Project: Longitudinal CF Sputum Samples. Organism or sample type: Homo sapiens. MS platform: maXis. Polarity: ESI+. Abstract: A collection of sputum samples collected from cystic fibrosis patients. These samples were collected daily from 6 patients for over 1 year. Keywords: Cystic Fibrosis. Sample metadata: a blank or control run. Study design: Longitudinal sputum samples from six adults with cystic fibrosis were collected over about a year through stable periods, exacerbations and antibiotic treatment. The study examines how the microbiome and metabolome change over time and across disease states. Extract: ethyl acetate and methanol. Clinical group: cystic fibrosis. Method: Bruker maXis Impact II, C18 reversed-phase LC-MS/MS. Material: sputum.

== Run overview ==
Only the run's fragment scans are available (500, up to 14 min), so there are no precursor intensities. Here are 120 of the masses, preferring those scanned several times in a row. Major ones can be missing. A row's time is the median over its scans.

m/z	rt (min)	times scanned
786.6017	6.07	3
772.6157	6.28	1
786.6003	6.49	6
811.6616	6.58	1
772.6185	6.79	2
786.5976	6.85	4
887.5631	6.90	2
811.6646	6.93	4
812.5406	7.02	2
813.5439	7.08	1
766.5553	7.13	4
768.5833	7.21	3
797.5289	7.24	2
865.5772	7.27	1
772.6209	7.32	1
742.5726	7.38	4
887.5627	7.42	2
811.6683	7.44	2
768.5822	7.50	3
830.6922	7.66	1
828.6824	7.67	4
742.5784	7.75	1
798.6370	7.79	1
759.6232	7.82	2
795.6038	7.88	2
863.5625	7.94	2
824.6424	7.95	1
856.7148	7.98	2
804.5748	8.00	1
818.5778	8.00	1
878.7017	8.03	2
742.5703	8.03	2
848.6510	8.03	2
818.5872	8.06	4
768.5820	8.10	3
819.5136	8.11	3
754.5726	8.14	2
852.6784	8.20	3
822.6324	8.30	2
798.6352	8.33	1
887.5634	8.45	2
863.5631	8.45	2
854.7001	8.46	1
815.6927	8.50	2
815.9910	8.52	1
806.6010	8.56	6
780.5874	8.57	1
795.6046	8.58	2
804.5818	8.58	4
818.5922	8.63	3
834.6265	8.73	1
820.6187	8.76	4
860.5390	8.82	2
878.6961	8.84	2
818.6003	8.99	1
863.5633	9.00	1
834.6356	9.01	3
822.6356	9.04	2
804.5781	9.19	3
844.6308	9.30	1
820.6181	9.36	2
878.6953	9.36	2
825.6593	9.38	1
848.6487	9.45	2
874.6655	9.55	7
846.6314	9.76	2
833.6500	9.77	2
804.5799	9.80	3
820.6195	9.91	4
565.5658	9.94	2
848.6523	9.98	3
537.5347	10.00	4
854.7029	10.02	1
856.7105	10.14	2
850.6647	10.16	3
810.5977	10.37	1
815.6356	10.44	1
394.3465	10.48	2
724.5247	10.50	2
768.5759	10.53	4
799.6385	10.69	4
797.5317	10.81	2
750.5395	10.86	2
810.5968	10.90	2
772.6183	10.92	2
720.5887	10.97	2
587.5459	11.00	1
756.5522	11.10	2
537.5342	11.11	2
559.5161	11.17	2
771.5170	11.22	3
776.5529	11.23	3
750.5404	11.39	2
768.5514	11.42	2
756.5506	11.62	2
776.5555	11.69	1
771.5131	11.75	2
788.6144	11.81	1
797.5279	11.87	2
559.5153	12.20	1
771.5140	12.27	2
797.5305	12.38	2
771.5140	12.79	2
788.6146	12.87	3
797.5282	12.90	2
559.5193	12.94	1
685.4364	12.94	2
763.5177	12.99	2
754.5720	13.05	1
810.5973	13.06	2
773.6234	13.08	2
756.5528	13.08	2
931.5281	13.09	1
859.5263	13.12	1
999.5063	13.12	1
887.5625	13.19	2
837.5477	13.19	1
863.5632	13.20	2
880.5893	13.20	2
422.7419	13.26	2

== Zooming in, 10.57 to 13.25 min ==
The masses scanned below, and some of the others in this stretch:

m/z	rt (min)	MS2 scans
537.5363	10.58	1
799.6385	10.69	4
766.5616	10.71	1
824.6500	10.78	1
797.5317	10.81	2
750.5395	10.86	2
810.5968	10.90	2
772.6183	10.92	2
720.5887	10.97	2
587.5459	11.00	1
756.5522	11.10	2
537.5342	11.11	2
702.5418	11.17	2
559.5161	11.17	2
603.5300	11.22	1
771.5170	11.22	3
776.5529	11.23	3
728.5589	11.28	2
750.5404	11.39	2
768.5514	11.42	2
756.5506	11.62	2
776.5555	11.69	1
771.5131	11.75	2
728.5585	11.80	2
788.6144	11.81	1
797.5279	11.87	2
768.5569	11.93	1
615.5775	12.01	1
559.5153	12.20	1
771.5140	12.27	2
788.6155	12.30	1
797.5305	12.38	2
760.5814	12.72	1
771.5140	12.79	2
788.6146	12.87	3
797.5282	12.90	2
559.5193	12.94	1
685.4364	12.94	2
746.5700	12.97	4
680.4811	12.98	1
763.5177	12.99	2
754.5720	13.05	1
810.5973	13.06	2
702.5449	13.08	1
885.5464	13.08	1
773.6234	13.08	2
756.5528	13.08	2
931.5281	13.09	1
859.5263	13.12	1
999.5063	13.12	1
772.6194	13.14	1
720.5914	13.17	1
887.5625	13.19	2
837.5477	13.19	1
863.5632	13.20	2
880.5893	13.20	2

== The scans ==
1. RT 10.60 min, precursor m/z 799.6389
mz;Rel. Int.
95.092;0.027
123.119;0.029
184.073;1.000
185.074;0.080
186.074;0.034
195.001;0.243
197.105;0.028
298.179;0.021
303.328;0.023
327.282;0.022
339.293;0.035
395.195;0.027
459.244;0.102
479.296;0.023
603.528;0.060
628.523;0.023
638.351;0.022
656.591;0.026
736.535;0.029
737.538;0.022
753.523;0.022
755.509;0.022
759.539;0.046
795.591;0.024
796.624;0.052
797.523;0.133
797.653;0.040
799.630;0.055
Tentatively the lipid PC O-38:3 (C46H88NO7P, [M+H]+). The selected precursor is its M+1 isotope peak. Estimated probability 0.68.

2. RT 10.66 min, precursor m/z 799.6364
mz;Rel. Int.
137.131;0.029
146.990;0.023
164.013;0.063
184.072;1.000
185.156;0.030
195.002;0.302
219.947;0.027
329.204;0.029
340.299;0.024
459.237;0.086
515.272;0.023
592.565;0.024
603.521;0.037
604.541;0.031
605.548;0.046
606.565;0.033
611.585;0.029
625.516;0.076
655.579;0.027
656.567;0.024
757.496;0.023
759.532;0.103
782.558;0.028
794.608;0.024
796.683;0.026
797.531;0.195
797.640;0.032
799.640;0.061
Likely the lipid PC O-38:3 (C46H88NO7P, [M+H]+). The selected precursor is its M+1 isotope peak. Estimated probability 0.75.

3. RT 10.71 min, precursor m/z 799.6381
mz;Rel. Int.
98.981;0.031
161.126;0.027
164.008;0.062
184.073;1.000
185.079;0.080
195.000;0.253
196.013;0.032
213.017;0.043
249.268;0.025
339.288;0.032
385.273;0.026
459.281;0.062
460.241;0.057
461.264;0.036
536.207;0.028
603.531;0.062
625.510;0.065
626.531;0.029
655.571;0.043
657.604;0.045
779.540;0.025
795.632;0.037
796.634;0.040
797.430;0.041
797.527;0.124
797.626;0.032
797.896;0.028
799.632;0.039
Tentatively the lipid PC O-38:3 (C46H88NO7P, [M+H]+). The selected precursor is its M+1 isotope peak. Estimated probability 0.51.

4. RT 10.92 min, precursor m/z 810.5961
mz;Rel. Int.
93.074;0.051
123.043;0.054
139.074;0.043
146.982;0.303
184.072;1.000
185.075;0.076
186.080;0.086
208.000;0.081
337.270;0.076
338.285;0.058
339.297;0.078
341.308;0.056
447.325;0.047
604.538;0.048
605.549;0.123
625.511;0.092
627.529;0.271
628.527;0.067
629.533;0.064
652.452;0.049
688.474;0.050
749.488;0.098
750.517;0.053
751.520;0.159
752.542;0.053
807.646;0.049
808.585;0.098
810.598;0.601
Likely the lipid PC 38:4 (C46H84NO8P, [M+H]+). Estimated probability 0.74.

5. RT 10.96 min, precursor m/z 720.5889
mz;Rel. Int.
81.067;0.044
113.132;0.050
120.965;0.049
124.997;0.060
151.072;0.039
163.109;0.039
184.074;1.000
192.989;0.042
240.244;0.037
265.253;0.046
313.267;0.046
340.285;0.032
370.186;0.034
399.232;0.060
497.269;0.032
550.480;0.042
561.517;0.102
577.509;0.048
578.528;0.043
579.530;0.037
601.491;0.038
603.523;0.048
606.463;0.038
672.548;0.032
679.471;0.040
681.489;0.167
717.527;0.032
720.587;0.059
[M+H]+ of PC O-32:0, C40H82NO7P (rule-based lipid annotation).

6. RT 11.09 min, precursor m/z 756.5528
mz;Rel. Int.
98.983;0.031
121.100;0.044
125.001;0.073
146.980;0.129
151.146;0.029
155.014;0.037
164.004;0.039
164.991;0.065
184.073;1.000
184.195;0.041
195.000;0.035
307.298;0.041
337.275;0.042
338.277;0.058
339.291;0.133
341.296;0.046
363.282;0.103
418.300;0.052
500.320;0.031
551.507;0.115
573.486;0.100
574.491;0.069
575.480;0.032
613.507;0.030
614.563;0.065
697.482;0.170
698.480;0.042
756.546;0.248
Likely the lipid PC 34:3 (C42H78NO8P, [M+H]+). Estimated probability 0.74.

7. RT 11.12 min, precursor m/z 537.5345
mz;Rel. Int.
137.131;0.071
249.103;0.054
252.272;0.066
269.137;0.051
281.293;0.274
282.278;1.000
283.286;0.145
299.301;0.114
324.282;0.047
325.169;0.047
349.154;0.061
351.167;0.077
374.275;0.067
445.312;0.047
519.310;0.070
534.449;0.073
Tentatively N-[2-(hexadecanoylamino)ethyl]hexadecanamide, CCCCCCCCCCCCCCCC(=O)NCCNC(=O)CCCCCCCCCCCCCCC or a related isomer (C34H68N2O2, [M+H]+). Estimated probability 0.69. Class: Fatty Acyls.

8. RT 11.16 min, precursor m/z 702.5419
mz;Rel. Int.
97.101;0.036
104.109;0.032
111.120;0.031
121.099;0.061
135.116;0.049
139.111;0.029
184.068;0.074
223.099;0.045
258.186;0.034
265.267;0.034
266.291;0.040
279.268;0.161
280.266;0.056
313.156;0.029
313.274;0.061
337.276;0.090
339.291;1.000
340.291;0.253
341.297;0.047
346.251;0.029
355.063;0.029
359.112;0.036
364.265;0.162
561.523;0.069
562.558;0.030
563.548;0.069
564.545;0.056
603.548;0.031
Ion formula C39H77NO7P+; adduct and structure open. Estimated probability 0.97. Class: Glycerophospholipids.

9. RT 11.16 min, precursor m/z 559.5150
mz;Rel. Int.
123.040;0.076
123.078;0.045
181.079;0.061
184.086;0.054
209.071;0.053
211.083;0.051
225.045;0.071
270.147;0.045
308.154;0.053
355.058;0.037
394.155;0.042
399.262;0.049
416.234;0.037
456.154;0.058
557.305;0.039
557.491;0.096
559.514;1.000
Comes out with scan 7, and the two masses fit one molecule, C34H68N2O2, as [M+H]+ there and [M+Na]+ here. That would make the ion C34H68N2NaO2+.

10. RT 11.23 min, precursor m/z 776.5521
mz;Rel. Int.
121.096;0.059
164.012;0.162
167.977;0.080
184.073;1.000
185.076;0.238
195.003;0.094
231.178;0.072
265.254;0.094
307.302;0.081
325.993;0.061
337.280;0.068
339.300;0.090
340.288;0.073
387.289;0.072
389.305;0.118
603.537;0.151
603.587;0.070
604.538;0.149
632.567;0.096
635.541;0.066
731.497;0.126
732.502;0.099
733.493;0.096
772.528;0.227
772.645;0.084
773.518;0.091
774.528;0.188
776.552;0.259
Best ion formula, uncertain: C45H79NO7P+. This scan alone may not settle the call. Estimated probability 0.72.

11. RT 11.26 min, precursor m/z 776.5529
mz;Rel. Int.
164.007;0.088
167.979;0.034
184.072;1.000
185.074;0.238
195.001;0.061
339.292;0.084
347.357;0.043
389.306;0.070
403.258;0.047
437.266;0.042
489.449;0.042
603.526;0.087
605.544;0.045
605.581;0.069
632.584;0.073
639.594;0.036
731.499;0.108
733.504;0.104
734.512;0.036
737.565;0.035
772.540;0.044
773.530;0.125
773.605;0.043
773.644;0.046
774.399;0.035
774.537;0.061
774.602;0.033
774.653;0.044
Best ion formula, uncertain: C45H79NO7P+. This scan alone may not settle the call. Estimated probability 0.70.

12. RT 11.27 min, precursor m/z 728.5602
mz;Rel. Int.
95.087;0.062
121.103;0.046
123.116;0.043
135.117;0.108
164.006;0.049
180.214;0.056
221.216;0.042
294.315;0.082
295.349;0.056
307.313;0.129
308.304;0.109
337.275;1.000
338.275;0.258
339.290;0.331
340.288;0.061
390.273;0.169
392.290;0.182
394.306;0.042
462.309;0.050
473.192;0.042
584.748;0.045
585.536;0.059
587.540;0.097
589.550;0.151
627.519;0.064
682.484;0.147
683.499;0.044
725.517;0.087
Likely formula C41H78NO7P ([M+H]+, ion C41H79NO7P+). Estimated probability 0.98.

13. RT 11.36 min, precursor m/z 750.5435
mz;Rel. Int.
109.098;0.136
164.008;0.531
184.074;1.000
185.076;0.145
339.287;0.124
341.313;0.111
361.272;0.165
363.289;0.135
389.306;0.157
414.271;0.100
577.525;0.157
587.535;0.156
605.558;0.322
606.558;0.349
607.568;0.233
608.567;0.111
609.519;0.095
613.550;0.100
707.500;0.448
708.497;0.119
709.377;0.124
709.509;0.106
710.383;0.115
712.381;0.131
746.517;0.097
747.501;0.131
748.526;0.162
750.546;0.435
Best ion formula, uncertain: C43H77NO7P+. This scan alone may not settle the call. Estimated probability 0.73.

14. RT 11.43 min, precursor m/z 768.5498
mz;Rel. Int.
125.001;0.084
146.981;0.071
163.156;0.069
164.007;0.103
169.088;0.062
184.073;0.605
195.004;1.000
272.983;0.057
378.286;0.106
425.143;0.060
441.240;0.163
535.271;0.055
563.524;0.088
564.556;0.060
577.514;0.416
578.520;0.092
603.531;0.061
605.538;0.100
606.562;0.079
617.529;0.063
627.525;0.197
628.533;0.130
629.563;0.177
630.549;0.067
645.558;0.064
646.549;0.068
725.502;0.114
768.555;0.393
Best ion formula, uncertain: C43H79NO8P+. Estimated probability 0.74.

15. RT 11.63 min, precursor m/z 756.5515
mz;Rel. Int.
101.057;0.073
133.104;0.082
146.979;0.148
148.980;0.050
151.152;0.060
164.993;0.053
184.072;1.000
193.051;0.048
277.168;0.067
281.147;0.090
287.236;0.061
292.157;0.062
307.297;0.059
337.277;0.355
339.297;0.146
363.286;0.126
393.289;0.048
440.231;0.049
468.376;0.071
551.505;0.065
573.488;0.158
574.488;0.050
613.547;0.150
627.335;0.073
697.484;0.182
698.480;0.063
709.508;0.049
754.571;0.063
Likely the lipid PC 34:3 (C42H78NO8P, [M+H]+). Estimated probability 0.74.

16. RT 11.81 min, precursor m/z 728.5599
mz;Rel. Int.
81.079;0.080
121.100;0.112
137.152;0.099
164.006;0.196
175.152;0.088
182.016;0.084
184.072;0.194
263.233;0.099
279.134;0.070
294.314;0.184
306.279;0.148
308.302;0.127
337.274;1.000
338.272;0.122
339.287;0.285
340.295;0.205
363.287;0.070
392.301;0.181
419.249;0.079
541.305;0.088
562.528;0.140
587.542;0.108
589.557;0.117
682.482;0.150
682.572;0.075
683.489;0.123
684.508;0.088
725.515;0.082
Ion formula C41H79NO7P+; adduct and structure open. Estimated probability 0.97. Class: Glycerophospholipids.

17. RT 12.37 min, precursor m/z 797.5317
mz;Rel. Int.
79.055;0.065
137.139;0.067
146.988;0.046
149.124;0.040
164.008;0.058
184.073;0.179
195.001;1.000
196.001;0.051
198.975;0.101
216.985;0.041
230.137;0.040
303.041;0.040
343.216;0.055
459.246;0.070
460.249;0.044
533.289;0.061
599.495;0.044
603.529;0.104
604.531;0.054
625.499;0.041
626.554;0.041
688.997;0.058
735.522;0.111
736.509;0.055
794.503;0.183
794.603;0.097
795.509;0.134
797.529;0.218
Best ion formula, uncertain: C42H79NaO10P+. Estimated probability 0.69. Class: Glycerophospholipids.

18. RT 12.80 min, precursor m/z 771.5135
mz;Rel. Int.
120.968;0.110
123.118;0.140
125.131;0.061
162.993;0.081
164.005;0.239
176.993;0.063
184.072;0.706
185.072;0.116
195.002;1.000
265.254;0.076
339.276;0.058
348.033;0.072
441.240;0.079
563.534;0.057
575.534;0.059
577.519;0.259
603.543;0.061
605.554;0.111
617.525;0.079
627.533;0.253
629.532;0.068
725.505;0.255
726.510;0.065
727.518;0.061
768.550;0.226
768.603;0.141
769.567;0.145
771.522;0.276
Neutral losses: CH2O2 to 725.505. By mass alone: 125.131 C9H17+, 123.118 C9H15+.

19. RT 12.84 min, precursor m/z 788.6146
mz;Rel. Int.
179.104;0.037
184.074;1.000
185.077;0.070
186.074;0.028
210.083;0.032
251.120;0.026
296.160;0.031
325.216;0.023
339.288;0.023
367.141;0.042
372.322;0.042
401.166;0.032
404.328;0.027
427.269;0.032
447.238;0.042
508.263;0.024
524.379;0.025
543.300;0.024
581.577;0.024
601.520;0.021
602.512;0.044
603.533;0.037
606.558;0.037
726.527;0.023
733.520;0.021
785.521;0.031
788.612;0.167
PC 36:1, C44H86NO8P, [M+H]+; phosphatidylcholine by its class-specific fragments.

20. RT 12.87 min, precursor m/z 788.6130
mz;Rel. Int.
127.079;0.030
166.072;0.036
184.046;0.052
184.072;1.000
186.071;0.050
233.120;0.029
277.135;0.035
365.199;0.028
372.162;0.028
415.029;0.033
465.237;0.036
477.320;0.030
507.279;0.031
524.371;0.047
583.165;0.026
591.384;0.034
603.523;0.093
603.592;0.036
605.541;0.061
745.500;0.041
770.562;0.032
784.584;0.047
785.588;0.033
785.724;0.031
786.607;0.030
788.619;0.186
phosphatidylcholine; PC 36:1; C44H86NO8P; [M+H]+.

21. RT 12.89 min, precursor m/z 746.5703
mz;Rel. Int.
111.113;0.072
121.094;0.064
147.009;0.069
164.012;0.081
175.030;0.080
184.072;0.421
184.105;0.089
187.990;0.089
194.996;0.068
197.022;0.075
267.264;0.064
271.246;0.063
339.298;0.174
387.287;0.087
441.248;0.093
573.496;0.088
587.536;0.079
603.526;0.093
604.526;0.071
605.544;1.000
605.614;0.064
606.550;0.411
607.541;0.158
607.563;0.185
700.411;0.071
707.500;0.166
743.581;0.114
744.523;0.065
Ion formula C41H81NO8P+; adduct and structure open. Estimated probability 0.98. Class: Glycerophospholipids.

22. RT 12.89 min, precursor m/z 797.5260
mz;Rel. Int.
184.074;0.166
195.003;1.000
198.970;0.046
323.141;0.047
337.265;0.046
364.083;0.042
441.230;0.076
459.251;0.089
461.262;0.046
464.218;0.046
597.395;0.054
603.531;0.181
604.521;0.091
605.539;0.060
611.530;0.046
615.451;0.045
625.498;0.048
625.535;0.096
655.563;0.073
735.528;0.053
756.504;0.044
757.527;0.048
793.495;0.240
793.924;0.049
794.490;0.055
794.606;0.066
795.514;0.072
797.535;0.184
Best ion formula, uncertain: C42H79NaO10P+.

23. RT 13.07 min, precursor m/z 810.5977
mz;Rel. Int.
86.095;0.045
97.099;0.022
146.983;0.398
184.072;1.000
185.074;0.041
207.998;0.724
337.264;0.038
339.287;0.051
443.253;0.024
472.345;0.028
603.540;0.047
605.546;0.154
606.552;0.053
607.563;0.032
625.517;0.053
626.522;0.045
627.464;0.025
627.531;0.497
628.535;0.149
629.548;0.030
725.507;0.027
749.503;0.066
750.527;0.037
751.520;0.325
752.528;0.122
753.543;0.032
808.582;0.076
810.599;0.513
Ion formula C44H86NNaO8P+; adduct and structure open. Estimated probability 0.95. Class: Glycerophospholipids.

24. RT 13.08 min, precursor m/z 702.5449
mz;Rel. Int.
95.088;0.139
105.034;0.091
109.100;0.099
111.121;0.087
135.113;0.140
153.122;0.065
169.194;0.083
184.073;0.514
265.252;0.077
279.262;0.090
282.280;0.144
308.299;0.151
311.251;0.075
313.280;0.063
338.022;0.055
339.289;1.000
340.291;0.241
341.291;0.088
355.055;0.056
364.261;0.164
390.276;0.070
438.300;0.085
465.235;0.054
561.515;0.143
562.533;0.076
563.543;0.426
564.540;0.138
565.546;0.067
Ion formula C39H77NO7P+; adduct and structure open. Estimated probability 0.97.

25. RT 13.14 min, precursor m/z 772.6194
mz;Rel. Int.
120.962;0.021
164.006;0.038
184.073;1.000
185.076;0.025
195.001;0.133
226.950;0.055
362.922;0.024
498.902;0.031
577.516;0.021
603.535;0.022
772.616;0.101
[M+H]+ of PC O-36:2, C44H86NO7P (rule-based lipid annotation).

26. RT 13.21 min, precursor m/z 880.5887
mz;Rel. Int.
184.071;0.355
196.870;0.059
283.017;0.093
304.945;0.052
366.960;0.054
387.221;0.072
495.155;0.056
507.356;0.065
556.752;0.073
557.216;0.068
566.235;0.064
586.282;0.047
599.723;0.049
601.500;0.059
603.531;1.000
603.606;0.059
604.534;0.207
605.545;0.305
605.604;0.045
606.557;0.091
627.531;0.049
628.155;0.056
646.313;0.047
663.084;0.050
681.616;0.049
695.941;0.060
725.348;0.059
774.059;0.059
Level 3: PI 36:2 | C45H83O13P | [M+NH4]+.

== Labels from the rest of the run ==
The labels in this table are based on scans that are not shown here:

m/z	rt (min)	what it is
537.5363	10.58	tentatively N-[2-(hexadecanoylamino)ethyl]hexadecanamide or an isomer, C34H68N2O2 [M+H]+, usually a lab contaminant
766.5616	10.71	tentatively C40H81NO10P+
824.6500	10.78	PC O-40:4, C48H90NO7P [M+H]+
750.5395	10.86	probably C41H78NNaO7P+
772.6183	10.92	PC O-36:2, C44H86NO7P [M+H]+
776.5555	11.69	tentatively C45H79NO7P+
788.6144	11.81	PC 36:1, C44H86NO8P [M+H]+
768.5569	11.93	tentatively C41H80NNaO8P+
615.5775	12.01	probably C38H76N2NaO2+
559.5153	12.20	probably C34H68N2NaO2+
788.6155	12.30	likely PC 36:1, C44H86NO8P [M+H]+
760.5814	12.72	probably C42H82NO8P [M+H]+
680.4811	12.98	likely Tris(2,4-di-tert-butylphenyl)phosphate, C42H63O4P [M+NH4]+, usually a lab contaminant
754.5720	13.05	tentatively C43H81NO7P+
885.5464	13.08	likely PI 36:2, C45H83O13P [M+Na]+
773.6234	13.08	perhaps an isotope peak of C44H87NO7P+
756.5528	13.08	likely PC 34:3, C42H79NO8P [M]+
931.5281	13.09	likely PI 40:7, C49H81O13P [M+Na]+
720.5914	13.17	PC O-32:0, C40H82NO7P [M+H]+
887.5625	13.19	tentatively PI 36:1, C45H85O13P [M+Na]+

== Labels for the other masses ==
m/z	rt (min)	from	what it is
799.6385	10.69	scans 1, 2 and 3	perhaps an isotope peak of C46H89NO7P+
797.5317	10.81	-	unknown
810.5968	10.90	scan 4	likely PC 38:4, C46H84NO8P [M+H]+
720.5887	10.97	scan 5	PC O-32:0, C40H82NO7P [M+H]+
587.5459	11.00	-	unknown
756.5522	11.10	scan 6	likely PC 34:3, C42H78NO8P [M+H]+
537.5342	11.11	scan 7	tentatively N-[2-(hexadecanoylamino)ethyl]hexadecanamide or an isomer, C34H68N2O2 [M+H]+, usually a lab contaminant
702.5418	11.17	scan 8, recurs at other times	C39H77NO7P+ (perhaps background, or a peak's tail)
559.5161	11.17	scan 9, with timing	probably [M+Na]+ of the molecule that gives 537.5342 (tentatively N-[2-(hexadecanoylamino)ethyl]hexadecanamide or an isomer), usually a lab contaminant
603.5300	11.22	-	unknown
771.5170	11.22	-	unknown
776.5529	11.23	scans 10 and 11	tentatively C45H79NO7P+
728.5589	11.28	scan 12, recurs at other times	probably C41H78NO7P [M+H]+ (perhaps background, or a peak's tail)
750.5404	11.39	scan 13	tentatively C43H77NO7P+
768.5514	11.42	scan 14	tentatively C43H79NO8P+
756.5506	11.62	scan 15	likely PC 34:3, C42H78NO8P [M+H]+
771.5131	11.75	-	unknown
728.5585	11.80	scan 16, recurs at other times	C41H79NO7P+ (perhaps background, or a peak's tail)
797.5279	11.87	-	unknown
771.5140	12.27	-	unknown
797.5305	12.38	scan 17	tentatively C42H79NaO10P+
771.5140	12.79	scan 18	unknown
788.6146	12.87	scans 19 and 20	PC 36:1, C44H86NO8P [M+H]+
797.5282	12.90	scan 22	tentatively C42H79NaO10P+
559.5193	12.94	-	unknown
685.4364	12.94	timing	probably [M+Na]+ of the molecule that gives 680.4811 (likely Tris(2,4-di-tert-butylphenyl)phosphate), usually a lab contaminant
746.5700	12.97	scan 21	C41H81NO8P+
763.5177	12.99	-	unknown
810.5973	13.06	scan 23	C44H86NNaO8P+
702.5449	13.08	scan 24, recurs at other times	C39H77NO7P+ (perhaps background, or a peak's tail)
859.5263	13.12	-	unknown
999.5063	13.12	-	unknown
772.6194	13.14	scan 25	PC O-36:2, C44H86NO7P [M+H]+
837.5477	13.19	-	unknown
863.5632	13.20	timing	probably [M+H]+ of the molecule that gives 880.5893 (PI 36:2)
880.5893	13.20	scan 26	PI 36:2, C45H83O13P [M+NH4]+

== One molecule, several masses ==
- At 11.11 min, 2 masses probably come from one molecule, tentatively N-[2-(hexadecanoylamino)ethyl]hexadecanamide or an isomer (C34H68N2O2), usually a lab contaminant: 537.5342 [M+H]+ and 559.5161 [M+Na]+.
- At 12.98 min, 2 masses probably come from one molecule, likely Tris(2,4-di-tert-butylphenyl)phosphate (C42H63O4P), usually a lab contaminant: 680.4811 [M+NH4]+ and 685.4364 [M+Na]+.
- At 13.20 min, 2 masses probably come from one molecule, PI 36:2 (C45H83O13P): 880.5893 [M+NH4]+ and 863.5632 [M+H]+.